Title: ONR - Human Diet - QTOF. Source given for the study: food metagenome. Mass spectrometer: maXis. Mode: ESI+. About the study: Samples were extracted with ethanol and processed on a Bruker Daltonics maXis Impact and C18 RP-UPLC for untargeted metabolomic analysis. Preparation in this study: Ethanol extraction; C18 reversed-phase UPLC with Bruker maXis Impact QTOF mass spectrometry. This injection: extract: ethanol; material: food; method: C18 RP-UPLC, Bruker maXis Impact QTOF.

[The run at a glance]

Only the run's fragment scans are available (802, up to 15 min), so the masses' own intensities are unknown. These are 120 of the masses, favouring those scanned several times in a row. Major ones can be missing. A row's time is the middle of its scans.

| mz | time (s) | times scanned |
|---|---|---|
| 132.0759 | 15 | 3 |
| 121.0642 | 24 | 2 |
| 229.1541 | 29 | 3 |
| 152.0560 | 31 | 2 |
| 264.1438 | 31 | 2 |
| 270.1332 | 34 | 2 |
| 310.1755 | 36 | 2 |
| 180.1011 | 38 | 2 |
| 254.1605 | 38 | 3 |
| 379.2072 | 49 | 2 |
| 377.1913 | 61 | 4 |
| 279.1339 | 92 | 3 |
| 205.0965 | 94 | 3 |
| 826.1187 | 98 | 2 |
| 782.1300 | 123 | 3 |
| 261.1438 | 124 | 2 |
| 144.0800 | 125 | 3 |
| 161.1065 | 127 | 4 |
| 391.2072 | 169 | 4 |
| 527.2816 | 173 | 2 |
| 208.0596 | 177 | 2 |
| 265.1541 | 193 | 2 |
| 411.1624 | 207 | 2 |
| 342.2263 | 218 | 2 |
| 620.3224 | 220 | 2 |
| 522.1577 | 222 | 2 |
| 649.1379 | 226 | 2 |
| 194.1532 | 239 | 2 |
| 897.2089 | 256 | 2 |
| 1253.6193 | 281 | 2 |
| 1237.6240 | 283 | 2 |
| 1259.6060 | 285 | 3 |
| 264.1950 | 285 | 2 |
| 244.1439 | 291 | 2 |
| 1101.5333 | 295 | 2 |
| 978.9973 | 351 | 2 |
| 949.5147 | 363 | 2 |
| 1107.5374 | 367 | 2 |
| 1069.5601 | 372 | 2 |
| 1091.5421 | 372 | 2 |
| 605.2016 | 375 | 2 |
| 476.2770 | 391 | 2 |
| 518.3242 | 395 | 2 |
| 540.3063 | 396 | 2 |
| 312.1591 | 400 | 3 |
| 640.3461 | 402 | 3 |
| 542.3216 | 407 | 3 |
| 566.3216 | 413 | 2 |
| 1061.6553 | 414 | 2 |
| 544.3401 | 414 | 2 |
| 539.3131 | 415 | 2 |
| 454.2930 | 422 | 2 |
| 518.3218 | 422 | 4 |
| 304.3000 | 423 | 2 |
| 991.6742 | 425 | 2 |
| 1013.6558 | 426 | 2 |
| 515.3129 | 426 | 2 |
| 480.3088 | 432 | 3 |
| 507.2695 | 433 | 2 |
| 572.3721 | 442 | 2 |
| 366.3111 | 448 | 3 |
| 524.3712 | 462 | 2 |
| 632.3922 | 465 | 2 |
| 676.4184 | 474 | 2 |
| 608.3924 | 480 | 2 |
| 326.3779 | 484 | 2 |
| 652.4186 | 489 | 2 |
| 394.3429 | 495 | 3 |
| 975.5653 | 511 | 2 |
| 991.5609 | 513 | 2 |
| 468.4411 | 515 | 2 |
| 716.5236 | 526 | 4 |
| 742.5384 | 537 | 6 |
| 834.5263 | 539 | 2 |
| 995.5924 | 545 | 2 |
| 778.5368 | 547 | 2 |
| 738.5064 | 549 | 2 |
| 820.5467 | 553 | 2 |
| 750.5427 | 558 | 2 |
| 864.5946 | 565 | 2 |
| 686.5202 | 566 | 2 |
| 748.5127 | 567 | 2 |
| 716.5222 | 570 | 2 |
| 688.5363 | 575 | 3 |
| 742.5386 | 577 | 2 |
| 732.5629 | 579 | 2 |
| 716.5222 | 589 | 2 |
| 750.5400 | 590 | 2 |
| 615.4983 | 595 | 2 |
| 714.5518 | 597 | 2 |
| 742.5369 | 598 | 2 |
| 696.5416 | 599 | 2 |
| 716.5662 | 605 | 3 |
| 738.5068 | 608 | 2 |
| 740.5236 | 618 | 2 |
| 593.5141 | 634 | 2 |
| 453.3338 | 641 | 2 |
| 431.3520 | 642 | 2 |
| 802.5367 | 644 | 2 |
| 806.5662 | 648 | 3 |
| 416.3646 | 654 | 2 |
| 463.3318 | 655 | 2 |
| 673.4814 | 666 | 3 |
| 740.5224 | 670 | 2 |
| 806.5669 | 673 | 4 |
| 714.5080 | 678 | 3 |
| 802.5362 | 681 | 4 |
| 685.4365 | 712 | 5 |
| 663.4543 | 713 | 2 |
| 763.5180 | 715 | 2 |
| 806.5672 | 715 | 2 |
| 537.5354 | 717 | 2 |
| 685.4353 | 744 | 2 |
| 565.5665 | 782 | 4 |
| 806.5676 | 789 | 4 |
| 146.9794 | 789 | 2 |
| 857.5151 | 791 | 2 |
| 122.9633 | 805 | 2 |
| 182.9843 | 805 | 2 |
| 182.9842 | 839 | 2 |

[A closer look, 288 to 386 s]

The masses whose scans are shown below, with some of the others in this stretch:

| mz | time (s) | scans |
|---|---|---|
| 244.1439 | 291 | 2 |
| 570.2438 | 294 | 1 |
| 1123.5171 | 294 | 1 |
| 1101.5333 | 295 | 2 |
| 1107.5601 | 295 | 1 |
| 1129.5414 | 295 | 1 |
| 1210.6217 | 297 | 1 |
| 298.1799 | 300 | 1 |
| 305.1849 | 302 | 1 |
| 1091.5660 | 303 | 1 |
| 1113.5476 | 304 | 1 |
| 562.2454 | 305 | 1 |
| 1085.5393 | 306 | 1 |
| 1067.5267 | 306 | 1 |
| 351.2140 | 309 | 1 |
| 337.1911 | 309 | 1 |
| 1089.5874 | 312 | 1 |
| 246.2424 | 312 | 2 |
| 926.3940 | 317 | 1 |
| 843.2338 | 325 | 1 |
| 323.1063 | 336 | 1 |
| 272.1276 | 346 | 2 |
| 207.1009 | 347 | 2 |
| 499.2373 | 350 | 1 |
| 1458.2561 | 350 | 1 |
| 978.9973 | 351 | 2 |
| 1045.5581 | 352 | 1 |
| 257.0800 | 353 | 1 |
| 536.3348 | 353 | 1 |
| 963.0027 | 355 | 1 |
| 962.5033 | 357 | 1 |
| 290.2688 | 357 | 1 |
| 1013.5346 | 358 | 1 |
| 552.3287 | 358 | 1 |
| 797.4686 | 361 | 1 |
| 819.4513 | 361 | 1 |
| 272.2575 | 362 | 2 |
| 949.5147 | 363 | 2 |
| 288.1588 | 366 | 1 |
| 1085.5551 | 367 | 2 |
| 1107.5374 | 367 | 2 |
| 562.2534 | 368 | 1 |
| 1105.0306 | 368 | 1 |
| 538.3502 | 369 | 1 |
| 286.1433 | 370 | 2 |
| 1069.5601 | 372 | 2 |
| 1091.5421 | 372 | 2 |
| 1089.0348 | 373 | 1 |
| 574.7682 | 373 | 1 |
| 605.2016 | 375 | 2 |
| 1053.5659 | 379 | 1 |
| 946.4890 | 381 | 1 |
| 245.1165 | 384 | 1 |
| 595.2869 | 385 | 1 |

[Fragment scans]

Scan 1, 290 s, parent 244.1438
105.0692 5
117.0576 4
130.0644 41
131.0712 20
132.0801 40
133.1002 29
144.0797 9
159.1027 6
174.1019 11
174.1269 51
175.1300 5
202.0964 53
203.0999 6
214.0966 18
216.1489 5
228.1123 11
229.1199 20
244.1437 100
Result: Likely formula C14H17N3O ([M+H]+, ion C14H18N3O+).
Assigned peaks:
105.0692 C8H9+
130.0644 C9H8N+
132.0801 C9H10N+
133.1002 C10H13+
144.0797 C10H10N+
159.1027 C11H13N+•
174.1019 C10H12N3+
174.1269 C12H16N+
202.0964 C11H12N3O+
214.0966 C12H12N3O+
216.1489 C13H18N3+
228.1123 C13H14N3O+
229.1199 C13H15N3O+•
244.1437 C14H18N3O+ precursor
Structure candidates for C14H17N3O [M+H]+, most likely first:
0.15 CC(C)c1ccc(C=C2C(=O)N=C(N)N2C)cc1
0.85 none of these

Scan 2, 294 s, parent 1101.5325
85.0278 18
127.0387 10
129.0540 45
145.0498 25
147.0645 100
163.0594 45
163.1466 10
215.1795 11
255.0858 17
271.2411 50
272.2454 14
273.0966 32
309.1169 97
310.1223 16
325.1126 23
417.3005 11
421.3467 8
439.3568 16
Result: Likely formula C50H84O26 ([M+H]+, ion C50H85O26+).
Assigned peaks:
85.0278 C4H5O2+
127.0387 C6H7O3+
129.0540 C6H9O3+
145.0498 C6H9O4+
147.0645 C6H11O4+
163.0594 C6H11O5+
163.1466 C12H19+
215.1795 C16H23+
255.0858 C12H15O6+
271.2411 C20H31+
273.0966 C12H17O7+
309.1169 C12H21O9+
325.1126 C12H21O10+
417.3005 C26H41O4+
421.3467 C30H45O+
439.3568 C30H47O2+
Structure candidates for C50H84O26 [M+H]+, most likely first:
0.20 C=CC(C)(CCC=C(C)CCC=C(C)CCC=C(C)COC1OC(COC2OC(C)C(O)C(O)C2O)C(O)C(O)C1OC1OC(CO)C(O)C(O)C1O)OC1OC(CO)C(O)C(O)C1OC1OC(CO)C(O)C(O)C1O
0.17 Capsianoside III, C=CC(C)(CCC=C(C)CCC=C(C)CCC=C(C)COC1OC(CO)C(O)C(O)C1OC1OC(COC2OC(C)C(O)C(O)C2O)C(O)C(O)C1O)OC1OC(CO)C(O)C(O)C1OC1OC(CO)C(O)C(O)C1O
0.05 C=CC(C)(CCC=C(C)CCC=C(C)CCC=C(C)COC1OC(COC2OC(C)C(O)C(O)C2O)C(O)C(O)C1OC1OC(CO)C(O)C(O)C1O)OC1OC(CO)C(OC2OC(CO)C(O)C(O)C2O)C(O)C1O
0.04 C=CC(C)(CCC=C(C)CCC=C(C)C(O)CC=C(C)COC1OC(COC2OC(C)C(O)C(O)C2O)C(OC2OC(C)C(O)C(O)C2O)C(O)C1O)OC1OC(CO)C(O)C(O)C1OC1OC(CO)C(O)C(O)C1O
0.54 none of these

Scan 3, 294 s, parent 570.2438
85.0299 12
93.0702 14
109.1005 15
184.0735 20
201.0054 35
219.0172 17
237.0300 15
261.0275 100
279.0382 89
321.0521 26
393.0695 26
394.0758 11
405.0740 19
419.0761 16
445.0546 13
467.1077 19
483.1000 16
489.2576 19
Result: Small ions: 109.1005 C8H13+, 93.0702 C7H9+.

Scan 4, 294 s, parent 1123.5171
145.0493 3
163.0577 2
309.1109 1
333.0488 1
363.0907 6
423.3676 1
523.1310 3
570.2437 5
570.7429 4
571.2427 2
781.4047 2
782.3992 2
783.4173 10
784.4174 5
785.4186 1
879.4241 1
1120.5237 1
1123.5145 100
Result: Appears at about the same time as scan 2, and the two masses fit one molecule, C50H84O26, as [M+H]+ there and [M+Na]+ here. [M+Na]+ of C50H84O26; a weak lead is C=CC(C)(CCC=C(C)CCC=C(C)CCC=C(C)COC1OC(COC2OC(C)C(O)C(O)C2O)C(O)C(O)C1OC1OC(CO)C(O)C(O)C1O)OC1OC(CO)C(OC2OC(CO)C(O)C(O)C2O)C(O)C1O or something close to it. Another ion of the same compound would help confirm this.
Assigned peaks:
145.0493 C6H9O4+
309.1109 C19H17O4+
781.4047 C33H65O20+
782.3992 C38H63NaO15+•
1123.5145 C50H84NaO26+ precursor

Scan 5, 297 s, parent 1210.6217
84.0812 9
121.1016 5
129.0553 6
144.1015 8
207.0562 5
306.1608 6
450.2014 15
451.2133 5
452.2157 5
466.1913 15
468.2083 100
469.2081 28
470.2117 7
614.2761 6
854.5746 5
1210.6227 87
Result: Ion formula probably C57H96NO26+.
Assigned peaks:
84.0812 C5H10N+
121.1016 C9H13+
144.1015 C7H14NO2+
451.2133 C20H35O11+
466.1913 C19H32NO12+
468.2083 C19H34NO12+
1210.6227 C57H96NO26+ precursor

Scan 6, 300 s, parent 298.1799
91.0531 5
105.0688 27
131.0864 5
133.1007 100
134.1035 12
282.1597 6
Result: Ion formula C19H24NO2+; adduct and structure open.
Assigned peaks:
91.0531 C7H7+
105.0688 C8H9+
133.1007 C10H13+

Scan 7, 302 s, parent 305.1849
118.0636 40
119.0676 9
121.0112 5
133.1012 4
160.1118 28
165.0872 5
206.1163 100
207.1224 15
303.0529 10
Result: Likely formula C17H24N2O3 ([M+H]+, ion C17H25N2O3+).
Assigned peaks:
118.0636 C8H8N+
133.1012 C10H13+
160.1118 C11H14N+
206.1163 C12H16NO2+

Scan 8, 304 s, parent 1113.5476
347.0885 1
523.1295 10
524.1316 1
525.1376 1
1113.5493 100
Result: Ion formula C53H86NaO23+; adduct and structure open. Another ion of the same compound would help confirm this.

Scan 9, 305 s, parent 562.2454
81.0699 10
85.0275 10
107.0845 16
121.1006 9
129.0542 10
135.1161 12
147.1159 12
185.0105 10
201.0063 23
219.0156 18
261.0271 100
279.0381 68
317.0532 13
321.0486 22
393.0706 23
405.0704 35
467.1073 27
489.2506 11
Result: Small ions: 147.1159 C11H15+, 135.1161 C10H15+, 121.1006 C9H13+, 107.0845 C8H11+, 85.0275 C4H5O2+, 81.0699 C6H9+.

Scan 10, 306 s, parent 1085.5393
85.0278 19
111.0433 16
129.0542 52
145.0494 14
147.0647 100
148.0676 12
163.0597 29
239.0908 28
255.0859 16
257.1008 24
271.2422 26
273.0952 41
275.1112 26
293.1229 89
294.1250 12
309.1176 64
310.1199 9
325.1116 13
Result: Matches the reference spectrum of Capsianoside ii. Formula C50H84O25, ion [M+H]+, structure C=CC(C)(CCC=C(C)CCC=C(C)CCC=C(C)COC1OC(C)C(O)C(OC2OC(COC3OC(C)C(O)C(O)C3O)C(O)C(O)C2O)C1O)OC1OC(CO)C(O)C(O)C1OC1OC(CO)C(O)C(O)C1O. Regioisomers cannot be ruled out by MS2.
Assigned peaks:
85.0278 C4H5O2+
111.0433 C6H7O2+
129.0542 C6H9O3+
145.0494 C6H9O4+
147.0647 C6H11O4+
163.0597 C6H11O5+
239.0908 C12H15O5+
255.0859 C12H15O6+
257.1008 C12H17O6+
271.2422 C20H31+
273.0952 C12H17O7+
275.1112 C12H19O7+
293.1229 C12H21O8+
309.1176 C12H21O9+
325.1116 C12H21O10+

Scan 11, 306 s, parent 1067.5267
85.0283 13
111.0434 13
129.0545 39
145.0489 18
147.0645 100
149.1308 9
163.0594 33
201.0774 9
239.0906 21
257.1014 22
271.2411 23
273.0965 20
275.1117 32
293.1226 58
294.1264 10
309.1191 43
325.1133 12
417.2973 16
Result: Appears at about the same time as scan 10, and the two masses fit one molecule, C50H84O25, as [M+H]+ there and [M+H-H2O]+ here. Likely Capsianoside ii, C=CC(C)(CCC=C(C)CCC=C(C)CCC=C(C)COC1OC(C)C(O)C(OC2OC(COC3OC(C)C(O)C(O)C3O)C(O)C(O)C2O)C1O)OC1OC(CO)C(O)C(O)C1OC1OC(CO)C(O)C(O)C1O or a close isomer (C50H84O25, [M+H-H2O]+).
Assigned peaks:
85.0283 C4H5O2+
111.0434 C6H7O2+
129.0545 C6H9O3+
145.0489 C6H9O4+
147.0645 C6H11O4+
149.1308 C11H17+
163.0594 C6H11O5+
239.0906 C12H15O5+
257.1014 C12H17O6+
271.2411 C20H31+
273.0965 C12H17O7+
275.1117 C12H19O7+
293.1226 C12H21O8+
325.1133 C12H21O10+
417.2973 C26H41O4+

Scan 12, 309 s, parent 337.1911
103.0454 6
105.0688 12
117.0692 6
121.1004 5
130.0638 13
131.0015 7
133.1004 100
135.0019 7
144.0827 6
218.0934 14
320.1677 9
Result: [M+H]+ of C21H24N2O2; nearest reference CC(C)c1ccc(CNC(Cc2c[nH]c3ccccc23)C(=O)O)cc1, or a close isomer.
Assigned peaks:
105.0688 C8H9+
130.0638 C9H8N+
133.1004 C10H13+

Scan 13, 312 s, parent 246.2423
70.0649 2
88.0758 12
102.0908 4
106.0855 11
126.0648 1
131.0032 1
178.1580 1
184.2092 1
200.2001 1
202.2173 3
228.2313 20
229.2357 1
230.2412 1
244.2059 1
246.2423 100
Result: Ion formula C14H32NO2+; adduct and structure open.
Assigned peaks:
228.2313 C14H30NO+
246.2423 C14H32NO2+ precursor

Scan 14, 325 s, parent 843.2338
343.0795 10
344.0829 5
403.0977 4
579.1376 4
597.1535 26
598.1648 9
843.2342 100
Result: Likely formula C38H44O20 ([M+Na]+, ion C38H44NaO20+). A better scan would help confirm this.
Assigned peaks:
403.0977 C18H20NaO9+
597.1535 C28H30NaO13+
843.2342 C38H44NaO20+ precursor
Structure candidates for C38H44O20 [M+Na]+, most likely first:
0.06 COc1cc(C=CC(=O)OCC2OC(COC(C)=O)(OC3OC(COC(C)=O)C(O)C(O)C3OC(C)=O)C(OC(=O)C=Cc3ccc(O)c(OC)c3)C2O)ccc1O
0.04 COc1cc(C=CC(=O)OCC2OC(CO)(OC3OC(COC(C)=O)C(O)C(O)C3OC(C)=O)C(OC(=O)C=Cc3ccc(O)c(OC)c3)C2OC(C)=O)ccc1O (in silico)
0.90 none of these

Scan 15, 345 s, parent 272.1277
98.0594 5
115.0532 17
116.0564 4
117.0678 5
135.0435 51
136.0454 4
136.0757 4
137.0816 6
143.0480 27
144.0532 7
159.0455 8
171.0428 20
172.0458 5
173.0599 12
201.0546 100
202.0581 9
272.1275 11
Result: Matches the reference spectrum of Piperyline. Formula C16H17NO3, ion [M+H]+, structure c1c(C=CC=CC(=O)N2CCCC2)ccc2c1OCO2.
Assigned peaks:
98.0594 C5H8NO+ from *C(=O)N1CCCC1
115.0532 C9H7+
135.0435 C8H7O2+
136.0757 C8H10NO+
143.0480 C10H7O+
171.0428 C11H7O2+
173.0599 C11H9O2+ from *C=CC=Cc1ccc2c(c1)OCO2
201.0546 C12H9O3+ from *C(=O)C=CC=Cc1ccc2c(c1)OCO2
272.1275 C16H18NO3+ precursor

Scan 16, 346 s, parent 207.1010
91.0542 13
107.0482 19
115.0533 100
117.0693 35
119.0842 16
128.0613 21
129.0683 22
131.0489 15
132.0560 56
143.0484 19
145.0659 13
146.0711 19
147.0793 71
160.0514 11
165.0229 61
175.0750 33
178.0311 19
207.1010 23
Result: Ion formula C12H15O3+; adduct and structure open.
Assigned peaks:
91.0542 C7H7+
107.0482 C7H7O+
115.0533 C9H7+
117.0693 C9H9+
119.0842 C9H11+
128.0613 C10H8+•
129.0683 C10H9+
131.0489 C9H7O+
132.0560 C9H8O+•
143.0484 C10H7O+
146.0711 C10H10O+•
147.0793 C10H11O+
160.0514 C10H8O2+•
175.0750 C11H11O2+
207.1010 C12H15O3+ precursor
Structure candidates for C12H14O3 [M+H]+, most likely first:
0.07 1,3-dimethoxy-5,6-dihydronaphthalen-2-ol, COc1cc2c(c(OC)c1O)C=CCC2
0.05 4-[(1E)-buta-1,3-dienyl]-2,6-dimethoxyphenol, C=CC=Cc1cc(OC)c(O)c(OC)c1
0.88 none of these

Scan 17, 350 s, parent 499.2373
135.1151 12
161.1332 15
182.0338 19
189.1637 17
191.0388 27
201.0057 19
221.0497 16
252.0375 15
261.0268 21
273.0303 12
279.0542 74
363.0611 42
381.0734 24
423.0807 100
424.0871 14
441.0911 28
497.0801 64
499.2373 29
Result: No annotation.

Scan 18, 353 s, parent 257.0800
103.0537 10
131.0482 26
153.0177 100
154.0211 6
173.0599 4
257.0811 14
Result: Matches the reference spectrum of Pinocembrin. Formula C15H12O4, ion [M+H]+, structure O=C1CC(c2ccccc2)Oc2cc(O)cc(O)c21.
Assigned peaks:
103.0537 C8H7+
131.0482 C9H7O+
153.0177 C7H5O4+
173.0599 C11H9O2+
257.0811 C15H13O4+ precursor

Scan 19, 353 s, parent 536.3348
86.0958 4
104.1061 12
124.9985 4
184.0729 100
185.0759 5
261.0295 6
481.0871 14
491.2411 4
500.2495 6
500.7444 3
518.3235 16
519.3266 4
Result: Probably PC 18:1, C26H50NO8P, as [M+H]+.
Assigned peaks:
86.0958 C5H12N+
104.1061 C5H14NO+
184.0729 C5H15NO4P+
518.3235 C26H49NO7P+

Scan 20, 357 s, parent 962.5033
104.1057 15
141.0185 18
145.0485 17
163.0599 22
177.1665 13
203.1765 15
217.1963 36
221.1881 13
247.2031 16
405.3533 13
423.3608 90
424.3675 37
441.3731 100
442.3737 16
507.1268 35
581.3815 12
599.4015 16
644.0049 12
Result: Small ions: 141.0185 C6H5O4+, 104.1057 C5H14NO+.

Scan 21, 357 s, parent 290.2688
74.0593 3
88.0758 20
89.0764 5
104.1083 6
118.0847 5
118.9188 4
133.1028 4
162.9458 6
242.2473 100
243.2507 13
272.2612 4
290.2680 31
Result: Ion formula probably C16H36NO3+.
Assigned peaks:
88.0758 C4H10NO+
118.0847 C5H12NO2+
242.2473 C15H32NO+
290.2680 C16H36NO3+ precursor
Structure candidates for C16H36NO3 [M]+, most likely first:
0.43 dodecyl-hydroxy-bis(2-hydroxyethyl)azanium, CCCCCCCCCCCC[N+](O)(CCO)CCO
0.57 none of these

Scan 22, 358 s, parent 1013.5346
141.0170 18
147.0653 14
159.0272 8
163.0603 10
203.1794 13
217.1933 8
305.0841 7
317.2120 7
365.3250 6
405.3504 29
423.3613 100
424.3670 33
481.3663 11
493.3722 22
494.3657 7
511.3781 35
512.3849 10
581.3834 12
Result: Likely formula C51H80O20 ([M+H]+, ion C51H81O20+).
Assigned peaks:
141.0170 C6H5O4+
147.0653 C6H11O4+
159.0272 C6H7O5+
163.0603 C6H11O5+
203.1794 C15H23+
217.1933 C16H25+
305.0841 C12H17O9+
317.2120 C20H29O3+
405.3504 C30H45+
423.3613 C30H47O+
481.3663 C32H49O3+
493.3722 C26H53O8+
511.3781 C33H51O4+
Structure candidates for C51H80O20 [M+H]+, most likely first:
0.45 CC1OC(OC2C(OC3C(OC4CCC5(C)C(CCC6(C)C5CC=C5C7CC(C)(C)CC(OC=CC(=O)O)C7(C)CCC56C)C4(C)CO)OC(C(=O)O)C(O)C3O)OC(CO)C(O)C2O)C(O)C(O)C1O
0.55 none of these

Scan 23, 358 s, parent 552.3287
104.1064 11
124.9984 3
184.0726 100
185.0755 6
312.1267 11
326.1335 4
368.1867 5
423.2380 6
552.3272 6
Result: A weak lead: LPC 18:2;O2, C26H50NO9P, [M+H]+.
Assigned peaks:
104.1064 C5H14NO+
184.0726 C5H15NO4P+
552.3272 C26H51NO9P+ precursor

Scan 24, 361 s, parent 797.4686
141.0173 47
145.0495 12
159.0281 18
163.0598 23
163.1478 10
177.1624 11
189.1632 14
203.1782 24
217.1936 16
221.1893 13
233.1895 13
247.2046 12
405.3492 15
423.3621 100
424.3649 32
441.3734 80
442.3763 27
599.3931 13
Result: [M+H]+ of C42H68O14; a weak lead is Soyasaponin III, CC1(C)CC(O)C2(C)CCC3(C)C(=CCC4C5(C)CCC(OC6OC(C(=O)O)C(O)C(O)C6OC6OC(CO)C(O)C(O)C6O)C(C)(CO)C5CCC43C)C2C1 or something close to it.
Assigned peaks:
141.0173 C6H5O4+
145.0495 C6H9O4+
159.0281 C6H7O5+
163.0598 C6H11O5+
163.1478 C12H19+
177.1624 C13H21+
189.1632 C14H21+
203.1782 C15H23+
217.1936 C16H25+
221.1893 C15H25O+
233.1895 C16H25O+
247.2046 C17H27O+
405.3492 C30H45+
423.3621 C30H47O+
441.3734 C30H49O2+
599.3931 C36H55O7+

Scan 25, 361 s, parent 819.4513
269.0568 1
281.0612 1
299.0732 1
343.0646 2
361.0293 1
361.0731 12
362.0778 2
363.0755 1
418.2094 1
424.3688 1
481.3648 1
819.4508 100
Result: Comes out with scan 24, and the two masses fit one molecule, C42H68O14, as [M+H]+ there and [M+Na]+ here. [M+Na]+ of C42H68O14; a weak lead is Soyasaponin III, CC1(C)CC(O)C2(C)CCC3(C)C(=CCC4C5(C)CCC(OC6OC(C(=O)O)C(O)C(O)C6OC6OC(CO)C(O)C(O)C6O)C(C)(CO)C5CCC43C)C2C1 or something close to it. Class: Prenol lipids.
Assigned peaks:
281.0612 C11H14NaO7+
343.0646 C14H15O10+
819.4508 C42H68NaO14+ precursor

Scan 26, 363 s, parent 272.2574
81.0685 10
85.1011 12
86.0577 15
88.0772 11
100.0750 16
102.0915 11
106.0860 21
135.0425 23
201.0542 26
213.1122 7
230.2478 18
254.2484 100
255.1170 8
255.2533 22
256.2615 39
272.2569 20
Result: Ion formula C16H34NO2+; adduct and structure open.
Assigned peaks:
81.0685 C6H9+
85.1011 C6H13+
100.0750 C5H10NO+
102.0915 C5H12NO+
106.0860 C4H12NO2+
230.2478 C14H32NO+
254.2484 C16H32NO+
272.2569 C16H34NO2+ precursor

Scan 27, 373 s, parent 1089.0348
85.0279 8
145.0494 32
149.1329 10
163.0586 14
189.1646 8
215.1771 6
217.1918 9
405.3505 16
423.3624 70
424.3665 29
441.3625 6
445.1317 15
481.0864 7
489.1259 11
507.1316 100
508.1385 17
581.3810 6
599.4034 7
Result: Small ions: 149.1329 C11H17+, 85.0279 C4H5O2+.

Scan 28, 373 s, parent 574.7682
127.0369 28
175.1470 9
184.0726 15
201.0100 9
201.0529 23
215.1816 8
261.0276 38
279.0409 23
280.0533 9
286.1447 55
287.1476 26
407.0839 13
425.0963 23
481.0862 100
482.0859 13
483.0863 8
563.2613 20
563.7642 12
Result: Not annotated.

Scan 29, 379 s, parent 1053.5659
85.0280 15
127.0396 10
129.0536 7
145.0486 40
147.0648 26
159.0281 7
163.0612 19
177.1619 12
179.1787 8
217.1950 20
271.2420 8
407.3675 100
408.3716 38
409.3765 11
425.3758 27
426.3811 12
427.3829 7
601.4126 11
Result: [M+H-2H2O]+ of C54H88O22; a weak lead is CC1OC(OC2C(OC3C(OC4CCC5(C)C(CCC6(C)C5CC=C5C7CC(C)(C)CC(O)C7(C)CCC56C)C4(C)C)OC(C(=O)O)C(O)C3O)OC(CO)C(O)C2OC2OC(CO)C(O)C(O)C2O)C(O)C(O)C1O or something close to it.
Assigned peaks:
85.0280 C4H5O2+
127.0396 C6H7O3+
129.0536 C6H9O3+
145.0486 C6H9O4+
147.0648 C6H11O4+
159.0281 C6H7O5+
177.1619 C13H21+
179.1787 C13H23+
217.1950 C16H25+
271.2420 C20H31+
407.3675 C30H47+
425.3758 C30H49O+
601.4126 C29H61O12+
Structure candidates for C54H88O22 [M+H-2H2O]+, most likely first:
0.08 CC1OC(OC2C(OC3C(OC4CCC5(C)C(CCC6(C)C5CC=C5C7CC(C)(C)CC(O)C7(C)CCC56C)C4(C)C)OC(C(=O)O)C(O)C3O)OC(CO)C(O)C2OC2OC(CO)C(O)C(O)C2O)C(O)C(O)C1O
0.05 CC1OC(OC2C(OC3C(OC4CCC5(C)C(CCC6(C)C5CC=C5C7CC(C)(C)CC(OC8OC(CO)C(O)C(O)C8O)C7(C)CCC56C)C4(C)C)OC(C(=O)O)C(O)C3O)OC(CO)C(O)C2O)C(O)C(O)C1O
0.87 none of these

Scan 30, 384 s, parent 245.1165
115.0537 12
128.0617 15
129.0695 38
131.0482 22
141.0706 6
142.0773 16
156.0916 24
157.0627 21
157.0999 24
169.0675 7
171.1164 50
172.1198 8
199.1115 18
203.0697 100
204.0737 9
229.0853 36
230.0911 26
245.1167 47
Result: Ion formula C15H17O3+; adduct and structure open.
Assigned peaks:
115.0537 C9H7+
128.0617 C10H8+•
129.0695 C10H9+
131.0482 C9H7O+
142.0773 C11H10+•
156.0916 C12H12+•
157.0999 C12H13+
171.1164 C13H15+
199.1115 C14H15O+
203.0697 C12H11O3+
229.0853 C14H13O3+
245.1167 C15H17O3+ precursor

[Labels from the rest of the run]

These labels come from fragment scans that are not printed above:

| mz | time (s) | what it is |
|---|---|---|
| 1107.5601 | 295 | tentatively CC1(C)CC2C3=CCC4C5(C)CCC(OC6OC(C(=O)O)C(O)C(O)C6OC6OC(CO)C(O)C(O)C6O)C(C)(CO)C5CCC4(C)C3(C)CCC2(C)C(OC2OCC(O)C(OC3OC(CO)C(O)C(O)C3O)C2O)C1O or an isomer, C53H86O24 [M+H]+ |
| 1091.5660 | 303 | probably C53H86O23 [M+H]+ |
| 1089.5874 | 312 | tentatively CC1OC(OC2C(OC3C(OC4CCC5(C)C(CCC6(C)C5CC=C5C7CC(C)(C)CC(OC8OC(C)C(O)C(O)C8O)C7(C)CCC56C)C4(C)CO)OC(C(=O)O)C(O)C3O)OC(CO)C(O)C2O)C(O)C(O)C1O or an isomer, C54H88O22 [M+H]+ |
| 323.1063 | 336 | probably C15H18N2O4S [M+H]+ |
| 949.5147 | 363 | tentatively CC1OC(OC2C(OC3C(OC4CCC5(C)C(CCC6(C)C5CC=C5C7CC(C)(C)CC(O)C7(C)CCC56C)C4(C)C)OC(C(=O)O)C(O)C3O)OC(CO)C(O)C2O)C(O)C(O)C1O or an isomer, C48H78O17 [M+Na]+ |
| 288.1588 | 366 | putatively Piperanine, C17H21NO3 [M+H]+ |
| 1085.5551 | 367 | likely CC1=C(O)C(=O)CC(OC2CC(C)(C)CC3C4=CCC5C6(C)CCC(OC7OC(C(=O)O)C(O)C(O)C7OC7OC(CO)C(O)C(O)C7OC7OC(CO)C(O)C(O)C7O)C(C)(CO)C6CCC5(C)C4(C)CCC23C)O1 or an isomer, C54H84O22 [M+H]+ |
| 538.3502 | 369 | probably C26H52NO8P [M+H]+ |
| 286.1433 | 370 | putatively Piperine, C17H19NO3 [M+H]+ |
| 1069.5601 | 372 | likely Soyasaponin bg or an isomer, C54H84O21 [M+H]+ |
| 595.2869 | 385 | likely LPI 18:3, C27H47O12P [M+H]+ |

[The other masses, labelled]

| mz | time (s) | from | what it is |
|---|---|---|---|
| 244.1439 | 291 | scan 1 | probably C14H17N3O [M+H]+ |
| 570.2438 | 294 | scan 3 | no label |
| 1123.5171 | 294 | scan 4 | tentatively C=CC(C)(CCC=C(C)CCC=C(C)CCC=C(C)COC1OC(COC2OC(C)C(O)C(O)C2O)C(O)C(O)C1OC1OC(CO)C(O)C(O)C1O)OC1OC(CO)C(OC2OC(CO)C(O)C(O)C2O)C(O)C1O or an isomer, C50H84O26 [M+Na]+ |
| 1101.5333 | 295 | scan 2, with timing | probably [M+H]+ of the molecule that gives 1123.5171 (C50H84O26) |
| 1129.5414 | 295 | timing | probably [M+Na]+ of the molecule that gives 1107.5601 (C53H86O24) |
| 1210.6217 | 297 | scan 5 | tentatively C57H96NO26+ |
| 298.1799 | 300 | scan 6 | C19H24NO2+ |
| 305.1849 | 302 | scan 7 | probably C17H24N2O3 [M+H]+ |
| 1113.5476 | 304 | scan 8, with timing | probably [M+Na]+ of the molecule that gives 1091.5660 (C53H86O23) |
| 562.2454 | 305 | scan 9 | no label |
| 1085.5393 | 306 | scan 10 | putatively Capsianoside ii or an isomer, C50H84O25 [M+H]+ |
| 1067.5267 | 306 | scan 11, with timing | probably [M+H-H2O]+ of the molecule that gives 1085.5393 (putatively Capsianoside ii or an isomer) |
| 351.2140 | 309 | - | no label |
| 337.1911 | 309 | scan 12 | tentatively CC(C)c1ccc(CNC(Cc2c[nH]c3ccccc23)C(=O)O)cc1 or an isomer, C21H24N2O2 [M+H]+ |
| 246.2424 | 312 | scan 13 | C14H32NO2+ |
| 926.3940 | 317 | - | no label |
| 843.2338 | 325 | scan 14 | probably C38H44O20 [M+Na]+ |
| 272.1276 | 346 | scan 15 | putatively Piperyline, C16H17NO3 [M+H]+ |
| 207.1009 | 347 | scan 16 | C12H15O3+ |
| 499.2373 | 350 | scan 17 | no label |
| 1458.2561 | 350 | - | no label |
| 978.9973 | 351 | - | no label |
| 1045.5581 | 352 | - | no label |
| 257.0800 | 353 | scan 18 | putatively Pinocembrin, C15H12O4 [M+H]+ |
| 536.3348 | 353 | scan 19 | likely PC 18:1, C26H50NO8P [M+H]+ |
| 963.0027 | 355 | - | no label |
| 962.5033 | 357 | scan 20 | no label |
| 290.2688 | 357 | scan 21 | tentatively C16H36NO3+ |
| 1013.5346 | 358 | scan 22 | probably C51H80O20 [M+H]+ |
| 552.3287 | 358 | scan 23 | tentatively LPC 18:2;O2, C26H50NO9P [M+H]+ |
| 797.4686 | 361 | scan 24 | tentatively Soyasaponin III or an isomer, C42H68O14 [M+H]+ |
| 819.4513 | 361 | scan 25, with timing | probably [M+Na]+ of the molecule that gives 797.4686 (tentatively Soyasaponin III or an isomer) |
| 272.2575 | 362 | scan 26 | C16H34NO2+ |
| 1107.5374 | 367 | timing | probably [M+Na]+ of the molecule that gives 1085.5551 (C54H84O22) |
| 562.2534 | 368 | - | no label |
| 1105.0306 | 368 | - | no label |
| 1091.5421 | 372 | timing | probably [M+Na]+ of the molecule that gives 1069.5601 (likely Soyasaponin bg or an isomer) |
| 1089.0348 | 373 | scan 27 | no label |
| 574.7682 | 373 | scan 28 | no label |
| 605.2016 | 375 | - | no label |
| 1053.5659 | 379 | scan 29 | tentatively CC1OC(OC2C(OC3C(OC4CCC5(C)C(CCC6(C)C5CC=C5C7CC(C)(C)CC(O)C7(C)CCC56C)C4(C)C)OC(C(=O)O)C(O)C3O)OC(CO)C(O)C2OC2OC(CO)C(O)C(O)C2O)C(O)C(O)C1O or an isomer, C54H88O22 [M+H-2H2O]+ |
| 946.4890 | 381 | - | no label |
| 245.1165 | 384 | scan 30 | C15H17O3+ |

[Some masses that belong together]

- At 294 s, 2 masses probably come from one molecule, tentatively C=CC(C)(CCC=C(C)CCC=C(C)CCC=C(C)COC1OC(COC2OC(C)C(O)C(O)C2O)C(O)C(O)C1OC1OC(CO)C(O)C(O)C1O)OC1OC(CO)C(OC2OC(CO)C(O)C(O)C2O)C(O)C1O or an isomer (C50H84O26): 1123.5171 [M+Na]+ and 1101.5333 [M+H]+.
- At 295 s, 2 masses probably come from one molecule, tentatively CC1(C)CC2C3=CCC4C5(C)CCC(OC6OC(C(=O)O)C(O)C(O)C6OC6OC(CO)C(O)C(O)C6O)C(C)(CO)C5CCC4(C)C3(C)CCC2(C)C(OC2OCC(O)C(OC3OC(CO)C(O)C(O)C3O)C2O)C1O or an isomer (C53H86O24): 1107.5601 [M+H]+ and 1129.5414 [M+Na]+.
- At 303 s, 2 masses probably come from one molecule, C53H86O23: 1091.5660 [M+H]+ and 1113.5476 [M+Na]+.
- At 306 s, 2 masses probably come from one molecule, putatively Capsianoside ii or an isomer (C50H84O25): 1085.5393 [M+H]+ and 1067.5267 [M+H-H2O]+.
- At 361 s, 2 masses probably come from one molecule, tentatively Soyasaponin III or an isomer (C42H68O14): 797.4686 [M+H]+ and 819.4513 [M+Na]+.
- At 367 s, 2 masses probably come from one molecule, likely CC1=C(O)C(=O)CC(OC2CC(C)(C)CC3C4=CCC5C6(C)CCC(OC7OC(C(=O)O)C(O)C(O)C7OC7OC(CO)C(O)C(O)C7OC7OC(CO)C(O)C(O)C7O)C(C)(CO)C6CCC5(C)C4(C)CCC23C)O1 or an isomer (C54H84O22): 1085.5551 [M+H]+ and 1107.5374 [M+Na]+.
- At 372 s, 2 masses probably come from one molecule, likely Soyasaponin bg or an isomer (C54H84O21): 1069.5601 [M+H]+ and 1091.5421 [M+Na]+.